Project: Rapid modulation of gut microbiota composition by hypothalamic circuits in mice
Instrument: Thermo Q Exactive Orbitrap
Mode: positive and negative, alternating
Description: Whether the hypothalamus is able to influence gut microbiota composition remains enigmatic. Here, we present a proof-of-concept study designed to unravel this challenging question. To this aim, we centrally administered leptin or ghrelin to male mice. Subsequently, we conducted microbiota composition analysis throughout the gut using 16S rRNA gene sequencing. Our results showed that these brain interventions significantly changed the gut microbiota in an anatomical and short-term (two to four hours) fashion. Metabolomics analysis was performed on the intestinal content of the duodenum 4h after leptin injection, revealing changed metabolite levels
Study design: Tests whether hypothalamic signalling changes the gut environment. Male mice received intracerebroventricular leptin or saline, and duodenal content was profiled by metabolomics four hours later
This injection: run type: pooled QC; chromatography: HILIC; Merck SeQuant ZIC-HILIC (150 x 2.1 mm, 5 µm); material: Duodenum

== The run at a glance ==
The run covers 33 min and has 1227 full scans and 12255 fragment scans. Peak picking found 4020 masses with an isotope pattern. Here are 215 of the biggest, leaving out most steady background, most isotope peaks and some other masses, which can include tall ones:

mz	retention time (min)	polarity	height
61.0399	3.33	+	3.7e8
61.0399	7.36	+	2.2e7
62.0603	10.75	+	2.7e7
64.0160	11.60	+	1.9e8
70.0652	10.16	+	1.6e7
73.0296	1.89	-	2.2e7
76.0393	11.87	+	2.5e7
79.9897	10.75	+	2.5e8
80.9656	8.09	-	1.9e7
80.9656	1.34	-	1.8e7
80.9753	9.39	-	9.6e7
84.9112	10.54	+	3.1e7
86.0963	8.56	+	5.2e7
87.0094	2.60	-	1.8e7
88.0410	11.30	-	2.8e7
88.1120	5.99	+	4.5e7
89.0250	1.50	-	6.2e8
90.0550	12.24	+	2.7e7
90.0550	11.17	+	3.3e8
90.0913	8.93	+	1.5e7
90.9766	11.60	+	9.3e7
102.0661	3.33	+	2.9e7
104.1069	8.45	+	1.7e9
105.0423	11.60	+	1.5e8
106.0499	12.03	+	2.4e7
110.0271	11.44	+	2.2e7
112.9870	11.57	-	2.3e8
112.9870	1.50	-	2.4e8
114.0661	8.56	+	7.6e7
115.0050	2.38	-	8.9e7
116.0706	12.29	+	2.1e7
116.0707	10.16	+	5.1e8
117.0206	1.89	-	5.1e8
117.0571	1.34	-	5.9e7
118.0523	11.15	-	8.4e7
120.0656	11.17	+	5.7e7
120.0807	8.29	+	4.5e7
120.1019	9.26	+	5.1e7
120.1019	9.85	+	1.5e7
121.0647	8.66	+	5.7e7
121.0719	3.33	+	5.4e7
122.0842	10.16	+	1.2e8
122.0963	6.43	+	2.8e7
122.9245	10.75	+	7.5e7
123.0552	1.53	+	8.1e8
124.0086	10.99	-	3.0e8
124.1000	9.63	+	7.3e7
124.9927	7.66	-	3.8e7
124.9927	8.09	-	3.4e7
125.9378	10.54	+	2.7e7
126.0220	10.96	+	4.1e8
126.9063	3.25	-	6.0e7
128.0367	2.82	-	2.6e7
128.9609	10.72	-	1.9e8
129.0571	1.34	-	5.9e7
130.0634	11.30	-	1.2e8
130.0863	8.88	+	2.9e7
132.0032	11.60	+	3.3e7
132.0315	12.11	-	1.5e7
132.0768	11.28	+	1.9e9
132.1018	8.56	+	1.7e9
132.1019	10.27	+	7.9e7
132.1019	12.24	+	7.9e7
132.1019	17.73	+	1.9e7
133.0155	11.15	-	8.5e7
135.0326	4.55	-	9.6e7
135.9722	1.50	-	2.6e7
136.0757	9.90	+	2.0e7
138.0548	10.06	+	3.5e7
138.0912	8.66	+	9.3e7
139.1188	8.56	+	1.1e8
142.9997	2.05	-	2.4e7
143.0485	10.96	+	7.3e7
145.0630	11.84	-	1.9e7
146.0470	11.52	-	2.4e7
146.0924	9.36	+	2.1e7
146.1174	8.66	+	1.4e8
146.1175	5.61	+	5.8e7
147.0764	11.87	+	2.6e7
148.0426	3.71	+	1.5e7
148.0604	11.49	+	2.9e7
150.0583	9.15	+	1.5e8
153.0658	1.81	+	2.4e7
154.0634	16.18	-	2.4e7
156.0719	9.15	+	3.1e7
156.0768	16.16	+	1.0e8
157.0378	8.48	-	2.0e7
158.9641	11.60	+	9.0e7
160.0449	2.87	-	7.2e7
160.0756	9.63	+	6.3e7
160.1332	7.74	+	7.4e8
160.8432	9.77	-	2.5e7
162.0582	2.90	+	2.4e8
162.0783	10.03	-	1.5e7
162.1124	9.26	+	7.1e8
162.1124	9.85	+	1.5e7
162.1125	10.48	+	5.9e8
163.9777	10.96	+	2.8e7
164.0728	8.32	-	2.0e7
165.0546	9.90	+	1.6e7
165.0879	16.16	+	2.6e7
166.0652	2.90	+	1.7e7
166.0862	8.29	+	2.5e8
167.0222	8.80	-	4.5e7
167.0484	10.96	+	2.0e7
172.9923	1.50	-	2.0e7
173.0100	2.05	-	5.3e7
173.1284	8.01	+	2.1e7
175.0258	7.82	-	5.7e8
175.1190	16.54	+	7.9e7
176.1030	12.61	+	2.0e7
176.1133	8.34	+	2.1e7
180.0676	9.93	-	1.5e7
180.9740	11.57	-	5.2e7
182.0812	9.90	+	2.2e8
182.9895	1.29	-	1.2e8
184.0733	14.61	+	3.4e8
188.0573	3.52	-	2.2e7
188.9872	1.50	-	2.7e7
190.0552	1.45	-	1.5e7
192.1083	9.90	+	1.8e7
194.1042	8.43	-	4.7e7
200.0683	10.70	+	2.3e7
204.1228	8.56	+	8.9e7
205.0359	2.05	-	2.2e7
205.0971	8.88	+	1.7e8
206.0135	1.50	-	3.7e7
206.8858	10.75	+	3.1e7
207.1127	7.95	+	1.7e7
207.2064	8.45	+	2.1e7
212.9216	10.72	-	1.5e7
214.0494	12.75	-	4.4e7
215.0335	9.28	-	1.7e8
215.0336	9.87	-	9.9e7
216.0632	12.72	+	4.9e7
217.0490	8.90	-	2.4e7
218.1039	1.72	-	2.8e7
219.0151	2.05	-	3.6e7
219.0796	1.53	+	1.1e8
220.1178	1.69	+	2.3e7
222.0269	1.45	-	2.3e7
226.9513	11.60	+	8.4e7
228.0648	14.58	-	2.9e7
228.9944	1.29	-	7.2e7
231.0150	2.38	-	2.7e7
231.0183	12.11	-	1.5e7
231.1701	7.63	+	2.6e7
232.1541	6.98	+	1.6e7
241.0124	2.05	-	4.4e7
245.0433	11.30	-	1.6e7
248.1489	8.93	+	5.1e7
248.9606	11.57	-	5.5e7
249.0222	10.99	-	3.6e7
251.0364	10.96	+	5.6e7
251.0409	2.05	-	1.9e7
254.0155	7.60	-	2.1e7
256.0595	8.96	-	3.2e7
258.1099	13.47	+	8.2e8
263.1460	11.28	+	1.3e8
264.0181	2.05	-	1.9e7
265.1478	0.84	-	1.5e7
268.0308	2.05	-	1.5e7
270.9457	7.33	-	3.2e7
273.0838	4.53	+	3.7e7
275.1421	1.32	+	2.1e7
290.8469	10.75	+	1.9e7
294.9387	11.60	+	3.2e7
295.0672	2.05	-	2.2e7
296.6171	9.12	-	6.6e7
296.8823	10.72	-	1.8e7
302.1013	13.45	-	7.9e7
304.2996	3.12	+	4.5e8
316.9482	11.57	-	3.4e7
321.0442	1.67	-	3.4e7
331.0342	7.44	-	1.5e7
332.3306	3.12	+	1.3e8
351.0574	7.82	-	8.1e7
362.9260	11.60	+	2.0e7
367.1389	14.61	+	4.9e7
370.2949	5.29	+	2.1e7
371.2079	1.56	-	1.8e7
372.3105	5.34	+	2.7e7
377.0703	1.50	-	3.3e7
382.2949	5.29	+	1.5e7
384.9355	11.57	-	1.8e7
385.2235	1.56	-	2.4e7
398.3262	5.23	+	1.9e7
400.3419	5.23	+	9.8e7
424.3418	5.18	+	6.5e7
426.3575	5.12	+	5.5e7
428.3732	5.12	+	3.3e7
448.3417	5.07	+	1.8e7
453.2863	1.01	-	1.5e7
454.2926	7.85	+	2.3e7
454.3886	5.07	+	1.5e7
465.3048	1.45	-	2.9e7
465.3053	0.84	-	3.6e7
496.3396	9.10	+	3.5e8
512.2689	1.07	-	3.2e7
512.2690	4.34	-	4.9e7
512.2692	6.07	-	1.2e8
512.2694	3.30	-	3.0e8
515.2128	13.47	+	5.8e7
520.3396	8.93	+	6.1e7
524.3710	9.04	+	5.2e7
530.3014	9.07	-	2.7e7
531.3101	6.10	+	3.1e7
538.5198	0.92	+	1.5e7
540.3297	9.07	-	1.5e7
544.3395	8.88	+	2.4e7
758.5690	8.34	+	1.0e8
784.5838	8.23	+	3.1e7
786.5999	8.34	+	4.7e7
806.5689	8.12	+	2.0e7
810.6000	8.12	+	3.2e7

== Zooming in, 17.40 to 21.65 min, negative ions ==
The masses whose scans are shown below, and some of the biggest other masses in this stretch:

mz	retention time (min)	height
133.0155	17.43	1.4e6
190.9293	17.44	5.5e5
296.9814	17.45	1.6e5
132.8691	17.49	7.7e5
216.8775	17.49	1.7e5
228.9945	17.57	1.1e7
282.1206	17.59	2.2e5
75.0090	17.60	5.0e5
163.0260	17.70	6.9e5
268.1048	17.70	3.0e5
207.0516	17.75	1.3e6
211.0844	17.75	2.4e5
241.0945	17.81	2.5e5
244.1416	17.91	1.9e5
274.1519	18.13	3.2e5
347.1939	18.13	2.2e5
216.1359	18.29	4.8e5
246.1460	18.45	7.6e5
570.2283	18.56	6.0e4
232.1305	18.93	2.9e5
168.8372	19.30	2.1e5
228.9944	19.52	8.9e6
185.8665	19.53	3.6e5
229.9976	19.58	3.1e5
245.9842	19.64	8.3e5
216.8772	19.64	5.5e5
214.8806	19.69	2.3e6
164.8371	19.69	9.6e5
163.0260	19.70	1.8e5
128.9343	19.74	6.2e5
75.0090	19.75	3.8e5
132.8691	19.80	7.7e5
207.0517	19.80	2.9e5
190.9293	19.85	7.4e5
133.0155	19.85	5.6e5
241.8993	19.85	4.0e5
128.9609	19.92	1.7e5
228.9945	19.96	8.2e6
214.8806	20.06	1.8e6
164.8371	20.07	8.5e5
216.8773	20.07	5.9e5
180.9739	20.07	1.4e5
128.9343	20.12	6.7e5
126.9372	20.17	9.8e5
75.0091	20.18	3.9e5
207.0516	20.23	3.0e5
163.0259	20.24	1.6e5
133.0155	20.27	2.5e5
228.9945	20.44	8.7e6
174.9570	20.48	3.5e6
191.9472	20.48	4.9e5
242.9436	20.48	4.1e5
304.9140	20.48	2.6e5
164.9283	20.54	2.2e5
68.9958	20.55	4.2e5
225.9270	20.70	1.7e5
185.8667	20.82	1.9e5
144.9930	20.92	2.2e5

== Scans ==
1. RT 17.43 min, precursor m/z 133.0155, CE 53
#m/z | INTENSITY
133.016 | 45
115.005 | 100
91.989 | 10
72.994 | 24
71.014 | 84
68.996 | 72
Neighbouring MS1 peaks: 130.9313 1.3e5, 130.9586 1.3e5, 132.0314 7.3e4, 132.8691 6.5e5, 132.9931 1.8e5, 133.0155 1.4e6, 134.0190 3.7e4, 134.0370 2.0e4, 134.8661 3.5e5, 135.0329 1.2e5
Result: Best ion formula, uncertain: C5HN4O-. This scan alone may not settle the call.

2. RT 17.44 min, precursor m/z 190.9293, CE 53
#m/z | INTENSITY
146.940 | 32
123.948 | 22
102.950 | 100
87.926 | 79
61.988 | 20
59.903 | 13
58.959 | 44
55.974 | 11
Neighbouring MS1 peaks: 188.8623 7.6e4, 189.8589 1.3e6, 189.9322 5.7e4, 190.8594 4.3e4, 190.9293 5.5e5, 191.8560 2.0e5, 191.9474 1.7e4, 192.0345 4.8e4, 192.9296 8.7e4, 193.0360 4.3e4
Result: Likely inorganic or metal-containing ion. Estimated probability 0.80.

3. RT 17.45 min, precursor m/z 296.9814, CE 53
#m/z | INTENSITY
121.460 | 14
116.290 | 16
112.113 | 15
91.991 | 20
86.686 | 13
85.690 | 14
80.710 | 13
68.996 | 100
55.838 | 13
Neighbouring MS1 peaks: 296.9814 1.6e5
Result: The ion is C5H4F6NaO6-. This ion alone may not settle the call.

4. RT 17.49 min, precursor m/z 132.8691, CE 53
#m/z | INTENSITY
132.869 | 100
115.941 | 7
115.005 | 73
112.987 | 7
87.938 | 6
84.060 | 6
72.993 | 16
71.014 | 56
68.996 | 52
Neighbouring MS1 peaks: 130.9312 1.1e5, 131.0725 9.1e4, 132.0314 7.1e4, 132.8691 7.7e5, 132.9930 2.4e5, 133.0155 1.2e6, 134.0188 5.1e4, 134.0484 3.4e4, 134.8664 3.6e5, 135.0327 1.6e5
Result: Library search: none. No confident formula. The spectrum may be mixed.

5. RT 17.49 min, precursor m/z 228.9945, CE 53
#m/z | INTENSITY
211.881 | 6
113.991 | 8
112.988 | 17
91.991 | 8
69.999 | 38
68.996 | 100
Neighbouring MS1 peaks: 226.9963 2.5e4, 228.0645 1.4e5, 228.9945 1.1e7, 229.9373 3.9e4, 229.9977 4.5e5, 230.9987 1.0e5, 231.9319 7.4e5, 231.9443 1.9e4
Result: The ion is C4H3F6O4-. Estimated probability 0.97. Likely class: Organooxygen compounds. This scan alone may not settle the call.
Fragment ions:
- 68.996 = CF3-

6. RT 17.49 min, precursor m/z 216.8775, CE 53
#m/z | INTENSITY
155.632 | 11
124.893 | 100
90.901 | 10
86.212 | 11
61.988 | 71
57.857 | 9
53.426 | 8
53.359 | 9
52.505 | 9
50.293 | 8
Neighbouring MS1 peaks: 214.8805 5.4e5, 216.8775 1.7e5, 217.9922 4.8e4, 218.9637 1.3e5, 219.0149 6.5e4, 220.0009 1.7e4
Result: Likely inorganic or metal-containing ion. This scan alone may not settle the call. Estimated probability 0.78.

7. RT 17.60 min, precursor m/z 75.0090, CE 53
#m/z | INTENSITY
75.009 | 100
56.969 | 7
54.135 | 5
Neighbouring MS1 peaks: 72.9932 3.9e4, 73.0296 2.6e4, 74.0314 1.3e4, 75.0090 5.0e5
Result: The ion is C2H3O3-. This scan alone may not settle the call.

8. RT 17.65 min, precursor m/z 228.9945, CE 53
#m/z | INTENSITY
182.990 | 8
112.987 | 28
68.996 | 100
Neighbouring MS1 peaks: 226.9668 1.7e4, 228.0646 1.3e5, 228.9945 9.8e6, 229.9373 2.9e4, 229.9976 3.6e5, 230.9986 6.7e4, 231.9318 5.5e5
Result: Best ion formula, uncertain: C4H3F6O4-. Estimated probability 0.84.
Fragment ions:
- 68.996 = CF3-
- 182.990 = C3HF6O2- loss of CH2O2

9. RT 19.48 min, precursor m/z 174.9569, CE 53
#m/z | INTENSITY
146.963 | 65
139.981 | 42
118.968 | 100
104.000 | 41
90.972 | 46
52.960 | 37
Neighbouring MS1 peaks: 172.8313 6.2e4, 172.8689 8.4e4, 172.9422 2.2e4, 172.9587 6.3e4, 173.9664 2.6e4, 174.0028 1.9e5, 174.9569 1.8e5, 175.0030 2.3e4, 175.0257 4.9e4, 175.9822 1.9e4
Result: Likely inorganic or metal-containing ion. This scan alone may not settle the call. Estimated probability 0.78.

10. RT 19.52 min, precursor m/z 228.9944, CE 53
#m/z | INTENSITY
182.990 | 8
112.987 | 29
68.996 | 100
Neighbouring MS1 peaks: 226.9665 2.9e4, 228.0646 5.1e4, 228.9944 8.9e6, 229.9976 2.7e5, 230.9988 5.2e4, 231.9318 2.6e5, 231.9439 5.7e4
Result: Best ion formula, uncertain: C4H3F6O4-. Estimated probability 0.84.
Fragment ions:
- 68.996 = CF3-
- 182.990 = C3HF6O2- loss of CH2O2

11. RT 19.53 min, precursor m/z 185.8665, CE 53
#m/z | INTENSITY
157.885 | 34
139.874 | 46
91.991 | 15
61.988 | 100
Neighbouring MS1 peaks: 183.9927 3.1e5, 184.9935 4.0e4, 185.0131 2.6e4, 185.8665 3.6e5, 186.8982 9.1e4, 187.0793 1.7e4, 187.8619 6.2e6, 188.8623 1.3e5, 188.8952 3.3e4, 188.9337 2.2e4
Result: Likely inorganic or metal-containing ion. This scan alone may not settle the call. Estimated probability 0.78.

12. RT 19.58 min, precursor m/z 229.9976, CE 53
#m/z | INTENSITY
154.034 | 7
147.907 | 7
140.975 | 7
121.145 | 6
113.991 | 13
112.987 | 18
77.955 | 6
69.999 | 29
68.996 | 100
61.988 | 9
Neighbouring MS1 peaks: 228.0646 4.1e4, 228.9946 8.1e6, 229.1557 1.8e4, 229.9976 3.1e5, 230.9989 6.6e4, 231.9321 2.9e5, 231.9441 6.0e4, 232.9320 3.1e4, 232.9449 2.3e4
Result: Best ion formula, uncertain: C4H3F6O4-. What was isolated is the M+1 isotope of that ion. Estimated probability 0.82.

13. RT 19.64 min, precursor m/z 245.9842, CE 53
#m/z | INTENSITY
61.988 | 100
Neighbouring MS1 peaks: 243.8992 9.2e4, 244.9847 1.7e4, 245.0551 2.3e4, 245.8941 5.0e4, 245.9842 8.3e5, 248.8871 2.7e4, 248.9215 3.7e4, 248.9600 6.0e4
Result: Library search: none. Candidate ion formulas, none certain: C4H9NO7PS- 0.16.

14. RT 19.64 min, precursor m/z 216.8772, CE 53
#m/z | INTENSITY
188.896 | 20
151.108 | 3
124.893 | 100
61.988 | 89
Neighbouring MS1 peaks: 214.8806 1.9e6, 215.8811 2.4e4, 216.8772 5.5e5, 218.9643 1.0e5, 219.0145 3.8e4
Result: Likely inorganic or metal-containing ion. Estimated probability 0.80.

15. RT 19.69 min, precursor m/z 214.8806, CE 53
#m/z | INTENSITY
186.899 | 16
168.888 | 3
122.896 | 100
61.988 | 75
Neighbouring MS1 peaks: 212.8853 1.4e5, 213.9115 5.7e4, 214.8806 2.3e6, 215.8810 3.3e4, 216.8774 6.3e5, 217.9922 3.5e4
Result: Likely inorganic or metal-containing ion. Estimated probability 0.80.

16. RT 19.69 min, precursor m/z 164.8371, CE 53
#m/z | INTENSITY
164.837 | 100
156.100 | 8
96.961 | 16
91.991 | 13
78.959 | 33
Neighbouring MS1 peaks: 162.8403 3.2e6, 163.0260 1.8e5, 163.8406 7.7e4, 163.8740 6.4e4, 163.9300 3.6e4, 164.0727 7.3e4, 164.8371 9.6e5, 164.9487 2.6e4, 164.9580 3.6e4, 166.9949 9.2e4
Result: Likely inorganic or metal-containing ion. This scan alone may not settle the call. Estimated probability 0.78.

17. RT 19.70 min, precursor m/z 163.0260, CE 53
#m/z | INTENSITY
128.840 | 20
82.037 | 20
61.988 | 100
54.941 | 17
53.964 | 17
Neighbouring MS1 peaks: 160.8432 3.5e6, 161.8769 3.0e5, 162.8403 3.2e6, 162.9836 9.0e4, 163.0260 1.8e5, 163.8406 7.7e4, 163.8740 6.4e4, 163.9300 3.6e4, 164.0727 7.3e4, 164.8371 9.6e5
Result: Best ion formula, uncertain: C6H3N4O2-. The spectrum may be mixed.

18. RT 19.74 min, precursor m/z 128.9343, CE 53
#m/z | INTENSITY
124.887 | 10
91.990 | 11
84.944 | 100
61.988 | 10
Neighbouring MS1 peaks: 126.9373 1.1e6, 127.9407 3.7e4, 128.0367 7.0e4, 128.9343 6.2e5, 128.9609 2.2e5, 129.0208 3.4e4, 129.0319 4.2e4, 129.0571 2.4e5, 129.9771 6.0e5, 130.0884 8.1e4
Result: Likely inorganic or metal-containing ion. This scan alone may not settle the call. Estimated probability 0.78.

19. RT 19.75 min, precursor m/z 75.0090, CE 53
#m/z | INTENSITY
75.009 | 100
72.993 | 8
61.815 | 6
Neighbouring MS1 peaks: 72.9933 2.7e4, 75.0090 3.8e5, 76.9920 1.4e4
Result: The ion is C2H3O3-. Possibly formed in the source.

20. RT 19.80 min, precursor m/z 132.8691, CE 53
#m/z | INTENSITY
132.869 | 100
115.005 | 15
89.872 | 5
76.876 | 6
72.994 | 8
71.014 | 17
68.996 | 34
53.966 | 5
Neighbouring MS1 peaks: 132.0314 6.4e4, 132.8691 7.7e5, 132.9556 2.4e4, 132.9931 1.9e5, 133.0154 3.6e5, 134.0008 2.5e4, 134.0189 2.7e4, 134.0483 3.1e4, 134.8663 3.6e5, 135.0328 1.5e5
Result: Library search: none. No confident formula.

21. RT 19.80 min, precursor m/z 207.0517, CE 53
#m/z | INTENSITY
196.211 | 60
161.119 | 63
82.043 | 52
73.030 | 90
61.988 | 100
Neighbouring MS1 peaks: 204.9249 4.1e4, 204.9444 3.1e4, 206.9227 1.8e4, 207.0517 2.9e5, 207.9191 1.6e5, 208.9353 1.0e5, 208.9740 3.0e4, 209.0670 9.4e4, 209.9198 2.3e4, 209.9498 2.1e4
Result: Best ion formula, uncertain: C7H11O7-. This scan alone may not settle the call. Much of the strong signal is not assigned to this ion.

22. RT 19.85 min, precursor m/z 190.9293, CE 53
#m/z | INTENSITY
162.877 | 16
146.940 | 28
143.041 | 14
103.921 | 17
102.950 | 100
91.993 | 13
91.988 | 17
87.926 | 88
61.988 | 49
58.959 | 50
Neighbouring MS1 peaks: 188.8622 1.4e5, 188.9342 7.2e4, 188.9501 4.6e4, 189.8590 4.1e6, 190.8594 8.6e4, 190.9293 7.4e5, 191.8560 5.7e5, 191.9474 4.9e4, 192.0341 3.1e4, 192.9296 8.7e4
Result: Likely inorganic or metal-containing ion. Estimated probability 0.80.

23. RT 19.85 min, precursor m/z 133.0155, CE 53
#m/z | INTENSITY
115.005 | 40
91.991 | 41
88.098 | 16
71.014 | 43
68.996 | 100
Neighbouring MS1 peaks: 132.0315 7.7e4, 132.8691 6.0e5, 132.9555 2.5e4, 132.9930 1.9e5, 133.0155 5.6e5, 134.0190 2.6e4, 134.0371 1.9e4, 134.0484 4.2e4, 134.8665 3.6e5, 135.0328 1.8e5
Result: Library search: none. No confident formula. Precursor loses H2O to 115.005. By mass alone: 71.014 C3H3O2-. The spectrum may be mixed.

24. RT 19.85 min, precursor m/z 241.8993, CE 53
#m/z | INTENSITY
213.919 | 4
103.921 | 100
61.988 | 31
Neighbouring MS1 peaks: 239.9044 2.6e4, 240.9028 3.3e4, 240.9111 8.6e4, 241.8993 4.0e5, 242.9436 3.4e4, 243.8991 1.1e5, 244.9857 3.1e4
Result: Likely inorganic or metal-containing ion. Estimated probability 0.80.

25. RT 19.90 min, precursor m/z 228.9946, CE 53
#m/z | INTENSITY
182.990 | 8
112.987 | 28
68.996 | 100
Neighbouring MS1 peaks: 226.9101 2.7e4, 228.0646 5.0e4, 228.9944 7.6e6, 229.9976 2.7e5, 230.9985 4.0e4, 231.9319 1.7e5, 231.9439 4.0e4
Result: Best ion formula, uncertain: C4H3F6O4-. Estimated probability 0.84.
Fragment ions:
- 68.996 = CF3-
- 182.990 = C3HF6O2- loss of CH2O2

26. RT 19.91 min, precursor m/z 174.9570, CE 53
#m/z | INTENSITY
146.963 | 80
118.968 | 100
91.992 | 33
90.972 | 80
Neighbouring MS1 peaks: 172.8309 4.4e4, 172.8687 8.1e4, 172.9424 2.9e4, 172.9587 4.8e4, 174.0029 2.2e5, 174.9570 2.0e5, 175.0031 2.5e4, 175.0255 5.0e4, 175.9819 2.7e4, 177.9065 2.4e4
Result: Likely inorganic or metal-containing ion. This scan alone may not settle the call. Estimated probability 0.78.

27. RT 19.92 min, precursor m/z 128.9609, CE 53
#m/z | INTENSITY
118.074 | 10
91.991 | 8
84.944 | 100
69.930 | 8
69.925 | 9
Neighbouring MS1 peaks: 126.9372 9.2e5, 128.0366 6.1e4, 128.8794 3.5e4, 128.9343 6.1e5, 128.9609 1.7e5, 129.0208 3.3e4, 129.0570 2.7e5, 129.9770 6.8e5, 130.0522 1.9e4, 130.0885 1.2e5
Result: Likely inorganic or metal-containing ion. This scan alone may not settle the call. Estimated probability 0.78. The spectrum may be mixed.

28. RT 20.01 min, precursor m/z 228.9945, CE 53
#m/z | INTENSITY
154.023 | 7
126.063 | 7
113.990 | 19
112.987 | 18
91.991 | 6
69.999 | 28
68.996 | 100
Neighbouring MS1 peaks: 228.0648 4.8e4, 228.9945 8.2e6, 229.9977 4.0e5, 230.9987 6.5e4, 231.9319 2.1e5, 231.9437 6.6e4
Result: Best ion formula, uncertain: C4H3F6O4-. This scan alone may not settle the call. Estimated probability 0.83.
Fragment ions:
- 68.996 = CF3-

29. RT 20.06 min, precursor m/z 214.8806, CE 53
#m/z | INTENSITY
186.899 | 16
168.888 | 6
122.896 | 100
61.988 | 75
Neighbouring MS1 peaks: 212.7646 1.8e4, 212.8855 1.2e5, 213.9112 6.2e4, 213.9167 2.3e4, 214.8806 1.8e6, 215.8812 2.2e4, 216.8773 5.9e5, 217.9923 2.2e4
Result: Likely inorganic or metal-containing ion. Estimated probability 0.80.

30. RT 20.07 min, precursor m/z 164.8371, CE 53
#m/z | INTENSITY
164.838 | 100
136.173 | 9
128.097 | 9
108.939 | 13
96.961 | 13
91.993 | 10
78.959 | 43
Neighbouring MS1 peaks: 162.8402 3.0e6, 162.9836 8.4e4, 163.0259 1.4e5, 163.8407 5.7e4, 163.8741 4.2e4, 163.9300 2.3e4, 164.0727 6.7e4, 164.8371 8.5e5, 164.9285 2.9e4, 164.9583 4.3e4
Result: Likely inorganic or metal-containing ion. This scan alone may not settle the call. Estimated probability 0.78.

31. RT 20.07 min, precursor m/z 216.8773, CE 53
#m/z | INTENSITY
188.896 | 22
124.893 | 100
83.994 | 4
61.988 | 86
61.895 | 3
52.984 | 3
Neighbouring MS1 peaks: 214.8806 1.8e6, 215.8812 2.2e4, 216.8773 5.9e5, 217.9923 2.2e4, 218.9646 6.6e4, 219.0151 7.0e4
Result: Likely inorganic or metal-containing ion. Estimated probability 0.80.

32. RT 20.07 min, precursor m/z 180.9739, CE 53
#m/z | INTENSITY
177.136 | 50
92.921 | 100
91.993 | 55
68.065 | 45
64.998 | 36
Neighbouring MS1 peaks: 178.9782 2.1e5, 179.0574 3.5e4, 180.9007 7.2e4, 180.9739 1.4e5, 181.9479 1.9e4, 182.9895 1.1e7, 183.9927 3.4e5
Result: Likely inorganic or metal-containing ion. This scan alone may not settle the call. Estimated probability 0.77.

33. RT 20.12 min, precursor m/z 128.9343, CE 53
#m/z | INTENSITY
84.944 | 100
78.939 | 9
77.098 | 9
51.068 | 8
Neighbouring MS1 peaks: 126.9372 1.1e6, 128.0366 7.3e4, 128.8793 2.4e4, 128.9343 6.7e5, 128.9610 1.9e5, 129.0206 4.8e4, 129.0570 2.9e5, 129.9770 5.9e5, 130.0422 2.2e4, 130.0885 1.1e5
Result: Likely inorganic or metal-containing ion. Estimated probability 0.65.

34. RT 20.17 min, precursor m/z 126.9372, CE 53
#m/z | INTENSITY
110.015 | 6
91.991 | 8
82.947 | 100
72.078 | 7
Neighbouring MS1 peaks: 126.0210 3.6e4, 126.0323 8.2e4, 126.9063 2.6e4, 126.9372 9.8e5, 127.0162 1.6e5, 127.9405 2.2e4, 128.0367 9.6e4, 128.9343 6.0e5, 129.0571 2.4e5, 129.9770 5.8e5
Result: Best ion formula, uncertain: C2HCl2O2-. Estimated probability 0.54.
Structure candidates for C2H2Cl2O2 [M-H]-, most likely first:
- Dichloroacetic acid, O=C(O)C(Cl)Cl (0.12)
- 2,2-dichloroethene-1,1-diol, OC(O)=C(Cl)Cl (0.03)
- none of these (0.85)
Fragment ions:
- 82.947 = CHCl2- loss of CO2

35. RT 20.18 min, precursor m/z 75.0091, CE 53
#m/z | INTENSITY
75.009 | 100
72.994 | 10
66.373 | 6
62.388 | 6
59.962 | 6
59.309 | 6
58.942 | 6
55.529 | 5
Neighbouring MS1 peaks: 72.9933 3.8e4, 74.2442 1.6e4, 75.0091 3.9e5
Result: Best ion formula, uncertain: C2H3O3-.

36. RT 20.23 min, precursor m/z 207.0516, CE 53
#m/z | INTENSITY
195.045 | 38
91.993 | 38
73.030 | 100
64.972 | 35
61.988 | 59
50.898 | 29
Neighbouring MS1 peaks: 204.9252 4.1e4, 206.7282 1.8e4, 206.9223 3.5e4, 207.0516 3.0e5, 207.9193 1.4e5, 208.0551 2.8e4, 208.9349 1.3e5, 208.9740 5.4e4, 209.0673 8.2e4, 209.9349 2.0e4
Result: Best ion formula, uncertain: C7H11O7-. This scan alone may not settle the call. Much of the strong signal is not assigned to this ion.

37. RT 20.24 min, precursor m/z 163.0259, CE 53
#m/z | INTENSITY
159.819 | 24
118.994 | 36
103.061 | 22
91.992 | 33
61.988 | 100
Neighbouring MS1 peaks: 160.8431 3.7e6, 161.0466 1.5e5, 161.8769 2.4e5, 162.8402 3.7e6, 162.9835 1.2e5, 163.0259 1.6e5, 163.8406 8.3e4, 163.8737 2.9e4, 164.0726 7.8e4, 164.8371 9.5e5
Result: Best ion formula, uncertain: C6H3N4O2-. The spectrum may be mixed.

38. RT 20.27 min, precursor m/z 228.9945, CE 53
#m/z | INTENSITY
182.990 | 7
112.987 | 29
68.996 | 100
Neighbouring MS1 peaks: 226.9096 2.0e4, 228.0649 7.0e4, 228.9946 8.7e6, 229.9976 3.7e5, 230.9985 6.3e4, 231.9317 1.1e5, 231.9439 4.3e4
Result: Best ion formula, uncertain: C4H3F6O4-. Estimated probability 0.84.
Fragment ions:
- 68.996 = CF3-
- 182.990 = C3HF6O2- loss of CH2O2

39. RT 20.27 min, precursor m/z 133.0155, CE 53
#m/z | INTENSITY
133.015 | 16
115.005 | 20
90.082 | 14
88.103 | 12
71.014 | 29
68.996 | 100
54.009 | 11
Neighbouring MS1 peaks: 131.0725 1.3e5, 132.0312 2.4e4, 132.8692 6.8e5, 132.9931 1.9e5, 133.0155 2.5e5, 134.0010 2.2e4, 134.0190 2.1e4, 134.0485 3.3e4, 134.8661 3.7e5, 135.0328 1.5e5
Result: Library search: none. No confident formula. By mass alone: 71.014 C3H3O2-. The spectrum may be mixed.

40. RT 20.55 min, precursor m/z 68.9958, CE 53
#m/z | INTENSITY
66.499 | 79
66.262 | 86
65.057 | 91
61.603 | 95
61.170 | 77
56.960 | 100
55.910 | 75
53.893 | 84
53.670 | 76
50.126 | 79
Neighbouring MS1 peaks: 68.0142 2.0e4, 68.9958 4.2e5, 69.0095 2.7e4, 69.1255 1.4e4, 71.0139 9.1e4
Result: Likely inorganic or metal-containing ion. Estimated probability 0.65.

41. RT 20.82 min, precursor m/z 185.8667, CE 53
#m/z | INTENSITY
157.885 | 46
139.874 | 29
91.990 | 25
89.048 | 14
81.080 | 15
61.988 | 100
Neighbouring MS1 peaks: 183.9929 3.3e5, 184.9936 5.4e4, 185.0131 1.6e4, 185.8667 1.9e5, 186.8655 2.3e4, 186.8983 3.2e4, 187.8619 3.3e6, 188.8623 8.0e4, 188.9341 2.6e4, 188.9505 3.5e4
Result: Likely inorganic or metal-containing ion. This scan alone may not settle the call. Estimated probability 0.78.

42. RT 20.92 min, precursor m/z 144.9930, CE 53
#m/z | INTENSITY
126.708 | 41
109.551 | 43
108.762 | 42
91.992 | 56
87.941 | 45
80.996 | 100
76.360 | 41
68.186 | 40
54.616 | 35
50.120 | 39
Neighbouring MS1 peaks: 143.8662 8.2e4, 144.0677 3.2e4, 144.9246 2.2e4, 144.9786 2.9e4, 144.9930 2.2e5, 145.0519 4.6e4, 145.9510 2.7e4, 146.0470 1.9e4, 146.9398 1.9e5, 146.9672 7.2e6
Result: Best ion formula, uncertain: C8HO3-. Much of the strong signal is not assigned to this ion.

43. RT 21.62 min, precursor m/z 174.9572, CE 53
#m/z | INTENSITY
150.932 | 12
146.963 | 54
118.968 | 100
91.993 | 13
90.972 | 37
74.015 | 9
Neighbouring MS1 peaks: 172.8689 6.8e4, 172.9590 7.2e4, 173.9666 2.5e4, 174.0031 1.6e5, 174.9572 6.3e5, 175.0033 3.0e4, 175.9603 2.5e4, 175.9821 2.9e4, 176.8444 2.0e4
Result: Likely calcium adduct ion: CaC3H3O6-. Estimated probability 0.89.

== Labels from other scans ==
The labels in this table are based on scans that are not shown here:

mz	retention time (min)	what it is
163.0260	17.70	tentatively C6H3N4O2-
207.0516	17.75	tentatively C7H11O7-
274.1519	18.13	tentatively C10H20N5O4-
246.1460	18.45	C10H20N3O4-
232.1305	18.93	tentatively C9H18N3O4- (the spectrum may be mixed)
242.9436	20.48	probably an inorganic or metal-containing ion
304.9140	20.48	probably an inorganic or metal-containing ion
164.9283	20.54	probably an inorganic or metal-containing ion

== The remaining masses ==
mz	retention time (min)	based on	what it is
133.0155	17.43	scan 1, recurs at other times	tentatively C5HN4O- (perhaps background, or a peak's tail)
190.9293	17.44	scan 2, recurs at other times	probably an inorganic or metal-containing ion (perhaps background, or a peak's tail)
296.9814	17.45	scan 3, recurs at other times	probably C5H4F6NaO6- (perhaps background, or a peak's tail)
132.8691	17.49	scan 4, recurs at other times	unknown (perhaps background, or a peak's tail)
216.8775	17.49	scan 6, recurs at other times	probably an inorganic or metal-containing ion (perhaps background, or a peak's tail)
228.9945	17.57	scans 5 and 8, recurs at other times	probably C4H3F6O4- (perhaps background, or a peak's tail)
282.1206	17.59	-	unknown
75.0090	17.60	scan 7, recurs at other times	probably C2H3O3- (perhaps background, or a peak's tail)
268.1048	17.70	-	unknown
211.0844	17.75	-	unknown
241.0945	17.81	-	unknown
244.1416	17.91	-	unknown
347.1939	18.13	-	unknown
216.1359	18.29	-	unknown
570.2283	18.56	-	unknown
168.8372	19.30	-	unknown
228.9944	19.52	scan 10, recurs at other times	tentatively C4H3F6O4- (perhaps background, or a peak's tail)
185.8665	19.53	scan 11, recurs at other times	probably an inorganic or metal-containing ion (perhaps background, or a peak's tail)
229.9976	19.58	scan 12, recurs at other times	perhaps an isotope peak of C4H3F6O4- (perhaps background, or a peak's tail)
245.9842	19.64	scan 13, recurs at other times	unknown (perhaps background, or a peak's tail)
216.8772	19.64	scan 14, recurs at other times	probably an inorganic or metal-containing ion (perhaps background, or a peak's tail)
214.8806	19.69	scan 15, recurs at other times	probably an inorganic or metal-containing ion (perhaps background, or a peak's tail)
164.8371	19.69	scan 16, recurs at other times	probably an inorganic or metal-containing ion (perhaps background, or a peak's tail)
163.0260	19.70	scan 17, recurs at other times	tentatively C6H3N4O2- (the spectrum may be mixed) (perhaps background, or a peak's tail)
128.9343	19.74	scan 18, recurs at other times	probably an inorganic or metal-containing ion (perhaps background, or a peak's tail)
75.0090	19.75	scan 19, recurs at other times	probably C2H3O3- (perhaps background, or a peak's tail)
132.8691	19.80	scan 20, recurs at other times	unknown (perhaps background, or a peak's tail)
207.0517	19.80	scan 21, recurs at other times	tentatively C7H11O7- (the spectrum may be mixed) (perhaps background, or a peak's tail)
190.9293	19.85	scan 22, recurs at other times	probably an inorganic or metal-containing ion (perhaps background, or a peak's tail)
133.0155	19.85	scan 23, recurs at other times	unknown (perhaps background, or a peak's tail)
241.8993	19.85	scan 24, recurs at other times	probably an inorganic or metal-containing ion (perhaps background, or a peak's tail)
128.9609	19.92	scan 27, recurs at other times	probably an inorganic or metal-containing ion (perhaps background, or a peak's tail)
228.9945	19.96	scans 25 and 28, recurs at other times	tentatively C4H3F6O4- (perhaps background, or a peak's tail)
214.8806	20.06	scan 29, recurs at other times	probably an inorganic or metal-containing ion (perhaps background, or a peak's tail)
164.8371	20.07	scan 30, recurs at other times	probably an inorganic or metal-containing ion (perhaps background, or a peak's tail)
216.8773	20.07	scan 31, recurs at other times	probably an inorganic or metal-containing ion (perhaps background, or a peak's tail)
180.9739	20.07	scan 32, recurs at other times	probably an inorganic or metal-containing ion (perhaps background, or a peak's tail)
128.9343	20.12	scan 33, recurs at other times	probably an inorganic or metal-containing ion (perhaps background, or a peak's tail)
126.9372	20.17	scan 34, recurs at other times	tentatively C2HCl2O2- (perhaps background, or a peak's tail)
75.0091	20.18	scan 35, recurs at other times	tentatively C2H3O3- (perhaps background, or a peak's tail)
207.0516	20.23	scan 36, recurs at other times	tentatively C7H11O7- (the spectrum may be mixed) (perhaps background, or a peak's tail)
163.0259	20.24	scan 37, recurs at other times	tentatively C6H3N4O2- (the spectrum may be mixed) (perhaps background, or a peak's tail)
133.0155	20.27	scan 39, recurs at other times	unknown (perhaps background, or a peak's tail)
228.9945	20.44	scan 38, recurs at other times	tentatively C4H3F6O4- (perhaps background, or a peak's tail)
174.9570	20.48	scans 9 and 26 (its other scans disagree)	probably an inorganic or metal-containing ion
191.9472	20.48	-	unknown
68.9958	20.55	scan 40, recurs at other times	probably an inorganic or metal-containing ion (perhaps background, or a peak's tail)
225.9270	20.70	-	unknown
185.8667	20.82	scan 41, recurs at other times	probably an inorganic or metal-containing ion (perhaps background, or a peak's tail)
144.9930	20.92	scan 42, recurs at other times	tentatively C8HO3- (the spectrum may be mixed) (perhaps background, or a peak's tail)